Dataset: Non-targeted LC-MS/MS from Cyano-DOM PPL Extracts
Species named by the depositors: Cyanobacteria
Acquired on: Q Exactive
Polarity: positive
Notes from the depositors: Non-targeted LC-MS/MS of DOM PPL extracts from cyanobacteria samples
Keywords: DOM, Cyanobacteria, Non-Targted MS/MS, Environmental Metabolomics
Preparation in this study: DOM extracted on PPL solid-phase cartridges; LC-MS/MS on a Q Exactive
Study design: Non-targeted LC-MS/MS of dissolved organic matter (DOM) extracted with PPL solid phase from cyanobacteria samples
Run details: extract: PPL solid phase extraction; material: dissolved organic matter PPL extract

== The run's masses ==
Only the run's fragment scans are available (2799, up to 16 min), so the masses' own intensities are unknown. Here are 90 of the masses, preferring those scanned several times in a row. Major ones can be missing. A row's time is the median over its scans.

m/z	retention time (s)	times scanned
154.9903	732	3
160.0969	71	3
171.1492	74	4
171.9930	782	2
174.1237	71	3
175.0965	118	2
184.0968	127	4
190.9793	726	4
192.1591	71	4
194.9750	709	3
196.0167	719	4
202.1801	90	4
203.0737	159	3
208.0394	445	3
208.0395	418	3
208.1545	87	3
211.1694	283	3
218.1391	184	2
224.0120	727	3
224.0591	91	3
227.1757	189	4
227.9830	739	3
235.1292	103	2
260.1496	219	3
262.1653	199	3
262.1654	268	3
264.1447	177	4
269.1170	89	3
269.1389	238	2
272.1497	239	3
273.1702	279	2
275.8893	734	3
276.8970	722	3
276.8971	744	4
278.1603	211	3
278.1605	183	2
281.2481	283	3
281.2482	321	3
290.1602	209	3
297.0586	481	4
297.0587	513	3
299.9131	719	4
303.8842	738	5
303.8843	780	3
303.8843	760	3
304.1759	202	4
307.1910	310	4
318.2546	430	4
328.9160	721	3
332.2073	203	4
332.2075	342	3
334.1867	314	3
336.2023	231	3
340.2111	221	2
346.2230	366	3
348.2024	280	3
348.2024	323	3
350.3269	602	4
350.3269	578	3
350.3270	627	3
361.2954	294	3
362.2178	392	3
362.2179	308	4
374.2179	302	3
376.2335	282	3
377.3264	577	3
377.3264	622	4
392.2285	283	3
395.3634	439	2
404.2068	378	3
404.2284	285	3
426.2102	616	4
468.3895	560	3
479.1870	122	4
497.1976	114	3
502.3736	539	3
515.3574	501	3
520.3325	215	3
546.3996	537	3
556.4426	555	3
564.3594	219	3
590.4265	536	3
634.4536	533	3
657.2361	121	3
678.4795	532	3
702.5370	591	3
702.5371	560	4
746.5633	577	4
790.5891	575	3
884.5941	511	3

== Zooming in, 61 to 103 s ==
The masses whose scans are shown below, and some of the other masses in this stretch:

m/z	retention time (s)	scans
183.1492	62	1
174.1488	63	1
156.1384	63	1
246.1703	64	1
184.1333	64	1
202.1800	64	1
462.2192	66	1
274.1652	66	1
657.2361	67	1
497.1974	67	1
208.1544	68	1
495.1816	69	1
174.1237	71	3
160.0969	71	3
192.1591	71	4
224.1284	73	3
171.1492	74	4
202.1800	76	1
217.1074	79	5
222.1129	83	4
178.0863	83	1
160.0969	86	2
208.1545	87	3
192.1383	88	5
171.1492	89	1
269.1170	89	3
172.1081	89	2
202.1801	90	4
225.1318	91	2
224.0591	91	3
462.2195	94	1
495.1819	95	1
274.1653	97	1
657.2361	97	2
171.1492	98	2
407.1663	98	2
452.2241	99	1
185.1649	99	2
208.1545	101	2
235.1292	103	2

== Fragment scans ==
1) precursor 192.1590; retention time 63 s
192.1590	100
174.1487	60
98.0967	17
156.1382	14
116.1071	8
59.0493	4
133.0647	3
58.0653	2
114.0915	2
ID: The precursor loses H2O (water) to 174.1487, H4O2 (two waters) to 156.1382. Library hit: Triisopropanolamine; C9H21NO3; [M+H]+; CC(O)CN(CC(C)O)CC(C)O.

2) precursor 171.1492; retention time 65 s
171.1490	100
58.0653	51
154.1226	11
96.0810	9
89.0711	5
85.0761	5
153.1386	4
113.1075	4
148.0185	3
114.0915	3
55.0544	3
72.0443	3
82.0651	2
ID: Assigned ions: 154.1226 C9H16NO+, 96.0810 C6H10N+, 58.0653 C3H8N+. Likely formula C9H18N2O ([M+H]+, ion C9H19N2O+).
Ranked candidates for C9H18N2O [M+H]+: CC1(C)CC(=NO)CC(C)(C)N1 0.10; something else 0.90

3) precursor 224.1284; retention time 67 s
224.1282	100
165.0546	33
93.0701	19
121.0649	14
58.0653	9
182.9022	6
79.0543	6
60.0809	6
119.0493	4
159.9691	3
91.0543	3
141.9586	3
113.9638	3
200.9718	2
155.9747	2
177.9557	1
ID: Assigned ions: 165.0546 C9H9O3+, 121.0649 C8H9O+, 93.0701 C7H9+. Composition C12H18NO3+; not identified further.

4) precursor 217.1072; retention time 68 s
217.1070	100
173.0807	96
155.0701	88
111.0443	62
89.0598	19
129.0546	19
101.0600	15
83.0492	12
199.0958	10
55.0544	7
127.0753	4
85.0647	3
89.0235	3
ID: Composition C10H17O5+; not identified further.

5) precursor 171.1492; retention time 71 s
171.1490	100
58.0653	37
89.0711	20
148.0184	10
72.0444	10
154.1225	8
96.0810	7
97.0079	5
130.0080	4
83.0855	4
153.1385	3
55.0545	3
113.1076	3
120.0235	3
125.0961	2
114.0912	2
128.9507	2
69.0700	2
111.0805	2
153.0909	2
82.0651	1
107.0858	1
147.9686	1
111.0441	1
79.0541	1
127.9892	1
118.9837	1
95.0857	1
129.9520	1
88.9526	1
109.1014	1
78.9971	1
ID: Assigned ions: 89.0711 C3H9N2O+, 72.0444 C3H6NO+, 58.0653 C3H8N+. Likely formula C9H18N2O ([M+H]+, ion C9H19N2O+).
Ranked candidates for C9H18N2O [M+H]+: CC1(C)CC(=NO)CC(C)(C)N1 0.10; something else 0.90

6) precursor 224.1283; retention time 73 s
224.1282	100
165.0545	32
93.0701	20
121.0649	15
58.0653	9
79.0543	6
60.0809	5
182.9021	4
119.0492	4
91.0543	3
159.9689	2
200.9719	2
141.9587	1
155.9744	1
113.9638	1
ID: Composition C12H18NO3+; not identified further.
Ranked candidates for C12H18NO3 [M]+: tyrosine betaine, C[N+](C)(C)C(Cc1ccc(O)cc1)C(=O)O 0.10; C[N+](C)(C)CC(OC(=O)O)c1ccccc1 (in silico) 0.05; something else 0.85

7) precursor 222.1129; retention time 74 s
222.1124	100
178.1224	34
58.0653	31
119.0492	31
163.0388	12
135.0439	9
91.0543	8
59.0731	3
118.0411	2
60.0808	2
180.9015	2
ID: Composition C12H16NO3+; not identified further.
Ranked candidates for C12H16NO3 [M]+: C[N+](C)(C)CC(=O)c1ccc(C(=O)O)cc1 (in silico) 0.09; C[N+](C)(C)C(C(=O)O)C(=O)c1ccccc1 (in silico) 0.07; something else 0.84

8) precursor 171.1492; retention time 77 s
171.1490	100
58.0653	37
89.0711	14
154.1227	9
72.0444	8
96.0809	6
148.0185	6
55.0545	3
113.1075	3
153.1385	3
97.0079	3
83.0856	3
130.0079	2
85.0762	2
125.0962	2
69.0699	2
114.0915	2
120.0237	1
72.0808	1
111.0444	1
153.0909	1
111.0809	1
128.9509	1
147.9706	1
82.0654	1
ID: Assigned ions: 89.0711 C3H9N2O+, 58.0653 C3H8N+. Likely formula C9H18N2O ([M+H]+, ion C9H19N2O+).
Ranked candidates for C9H18N2O [M+H]+: CC1(C)CC(=NO)CC(C)(C)N1 0.10; something else 0.90

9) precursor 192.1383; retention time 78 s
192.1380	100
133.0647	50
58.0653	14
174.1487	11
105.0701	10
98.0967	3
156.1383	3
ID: Composition C12H18NO+; not identified further.

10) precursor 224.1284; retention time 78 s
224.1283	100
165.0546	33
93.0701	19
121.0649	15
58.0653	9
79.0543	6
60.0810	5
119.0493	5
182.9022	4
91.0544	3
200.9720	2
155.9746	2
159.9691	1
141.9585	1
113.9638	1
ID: Fragment formulas: 165.0546 C9H9O3+, 121.0649 C8H9O+, 93.0701 C7H9+, 79.0543 C6H7+, 60.0810 C3H10N+, 58.0653 C3H8N+. Composition C12H18NO3+; not identified further.
Ranked candidates for C12H18NO3 [M]+: tyrosine betaine, C[N+](C)(C)C(Cc1ccc(O)cc1)C(=O)O 0.10; C[N+](C)(C)CC(OC(=O)O)c1ccccc1 (in silico) 0.05; something else 0.85

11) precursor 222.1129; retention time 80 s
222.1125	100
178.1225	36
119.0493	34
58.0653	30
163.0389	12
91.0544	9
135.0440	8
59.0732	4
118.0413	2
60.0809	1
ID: Composition C12H16NO3+; not identified further.
Ranked candidates for C12H16NO3 [M]+: C[N+](C)(C)CC(=O)c1ccc(C(=O)O)cc1 (in silico) 0.09; C[N+](C)(C)C(C(=O)O)C(=O)c1ccccc1 (in silico) 0.07; something else 0.84

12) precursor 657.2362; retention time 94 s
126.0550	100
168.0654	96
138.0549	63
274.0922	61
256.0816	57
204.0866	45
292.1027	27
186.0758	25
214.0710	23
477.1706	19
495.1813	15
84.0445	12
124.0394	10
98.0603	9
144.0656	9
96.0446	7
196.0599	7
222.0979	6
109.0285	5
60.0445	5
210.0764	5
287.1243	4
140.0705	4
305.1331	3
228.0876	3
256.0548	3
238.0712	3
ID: Composition C25H41N2O18+; not identified further.

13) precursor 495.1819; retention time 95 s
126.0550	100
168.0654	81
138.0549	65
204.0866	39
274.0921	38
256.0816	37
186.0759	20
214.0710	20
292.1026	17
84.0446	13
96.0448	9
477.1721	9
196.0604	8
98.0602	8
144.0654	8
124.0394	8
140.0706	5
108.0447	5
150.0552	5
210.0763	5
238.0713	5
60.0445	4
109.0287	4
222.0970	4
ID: Composition C19H31N2O13+; not identified further.

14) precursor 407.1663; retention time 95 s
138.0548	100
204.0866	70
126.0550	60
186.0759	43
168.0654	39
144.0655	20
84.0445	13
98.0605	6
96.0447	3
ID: Assigned product ions: 204.0866 C8H14NO5+, 138.0548 C7H8NO2+. Composition C16H27N2O10+; not identified further. Class: Organooxygen compounds.

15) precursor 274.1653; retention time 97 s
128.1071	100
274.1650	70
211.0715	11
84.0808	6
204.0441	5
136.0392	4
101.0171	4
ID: Assigned ions: 128.1071 C7H14NO+, 84.0808 C5H10N+. Composition C13H24NO5+; not identified further.

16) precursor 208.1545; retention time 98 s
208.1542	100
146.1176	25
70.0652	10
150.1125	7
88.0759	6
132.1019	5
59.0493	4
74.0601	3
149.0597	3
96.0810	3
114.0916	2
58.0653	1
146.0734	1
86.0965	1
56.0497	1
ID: Composition C9H22NO4+; not identified further.
Ranked candidates for C9H22NO4 [M]+: tris(2-hydroxyethyl)-(2-hydroxypropyl)azanium, CC(O)C[N+](CCO)(CCO)CCO 0.19; something else 0.81

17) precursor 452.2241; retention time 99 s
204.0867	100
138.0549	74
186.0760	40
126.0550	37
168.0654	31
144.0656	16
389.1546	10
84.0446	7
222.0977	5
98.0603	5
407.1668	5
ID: Ion formula probably C18H34N3O10+.

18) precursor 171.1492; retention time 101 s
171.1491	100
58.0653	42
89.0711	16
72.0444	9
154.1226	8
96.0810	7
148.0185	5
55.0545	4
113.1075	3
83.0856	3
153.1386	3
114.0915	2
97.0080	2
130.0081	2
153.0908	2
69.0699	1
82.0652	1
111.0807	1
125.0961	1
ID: Fragments: 89.0711 C3H9N2O+, 72.0444 C3H6NO+, 58.0653 C3H8N+. Likely formula C9H18N2O ([M+H]+, ion C9H19N2O+).
Ranked candidates for C9H18N2O [M+H]+: CC1(C)CC(=NO)CC(C)(C)N1 0.10; something else 0.90

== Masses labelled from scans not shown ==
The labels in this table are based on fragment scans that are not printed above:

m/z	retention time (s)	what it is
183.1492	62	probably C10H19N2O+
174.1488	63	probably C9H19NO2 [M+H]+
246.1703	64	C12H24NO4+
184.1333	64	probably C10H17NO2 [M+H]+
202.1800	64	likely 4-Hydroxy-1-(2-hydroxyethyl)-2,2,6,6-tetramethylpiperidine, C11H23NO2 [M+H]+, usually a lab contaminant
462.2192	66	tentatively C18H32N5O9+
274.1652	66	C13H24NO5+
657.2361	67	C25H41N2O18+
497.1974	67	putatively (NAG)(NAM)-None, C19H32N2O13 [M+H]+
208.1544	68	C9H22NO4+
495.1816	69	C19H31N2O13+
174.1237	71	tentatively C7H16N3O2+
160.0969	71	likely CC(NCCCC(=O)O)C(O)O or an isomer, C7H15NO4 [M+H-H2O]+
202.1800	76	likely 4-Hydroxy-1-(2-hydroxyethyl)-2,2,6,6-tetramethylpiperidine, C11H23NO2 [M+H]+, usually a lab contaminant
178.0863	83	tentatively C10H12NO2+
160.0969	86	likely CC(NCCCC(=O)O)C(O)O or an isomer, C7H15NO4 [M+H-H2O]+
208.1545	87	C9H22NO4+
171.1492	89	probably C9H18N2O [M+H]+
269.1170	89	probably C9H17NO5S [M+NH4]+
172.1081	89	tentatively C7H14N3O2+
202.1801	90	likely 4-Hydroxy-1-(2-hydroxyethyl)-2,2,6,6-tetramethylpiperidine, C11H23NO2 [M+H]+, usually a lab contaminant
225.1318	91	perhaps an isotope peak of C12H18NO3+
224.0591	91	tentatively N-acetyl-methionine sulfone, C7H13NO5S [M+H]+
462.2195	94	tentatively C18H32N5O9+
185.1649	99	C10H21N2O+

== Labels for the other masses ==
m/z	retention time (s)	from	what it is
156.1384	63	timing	probably [M+H-H2O]+ of the molecule that gives 174.1488 (C9H19NO2)
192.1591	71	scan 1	putatively Triisopropanolamine, C9H21NO3 [M+H]+, usually a lab contaminant
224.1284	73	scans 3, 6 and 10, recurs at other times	C12H18NO3+ (perhaps background, or a peak's tail)
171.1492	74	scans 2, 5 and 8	probably C9H18N2O [M+H]+
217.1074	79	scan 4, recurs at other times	C10H17O5+ (perhaps background, or a peak's tail)
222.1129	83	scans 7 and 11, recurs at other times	C12H16NO3+ (perhaps background, or a peak's tail)
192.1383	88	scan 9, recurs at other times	C12H18NO+ (perhaps background, or a peak's tail)
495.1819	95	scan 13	C19H31N2O13+
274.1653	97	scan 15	C13H24NO5+
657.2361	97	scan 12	C25H41N2O18+
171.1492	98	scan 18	probably C9H18N2O [M+H]+
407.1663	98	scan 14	C16H27N2O10+
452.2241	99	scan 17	tentatively C18H34N3O10+
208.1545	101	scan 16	C9H22NO4+
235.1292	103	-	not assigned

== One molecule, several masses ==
- At 63 s, 2 masses probably come from one molecule, C9H19NO2: 174.1488 [M+H]+ and 156.1384 [M+H-H2O]+.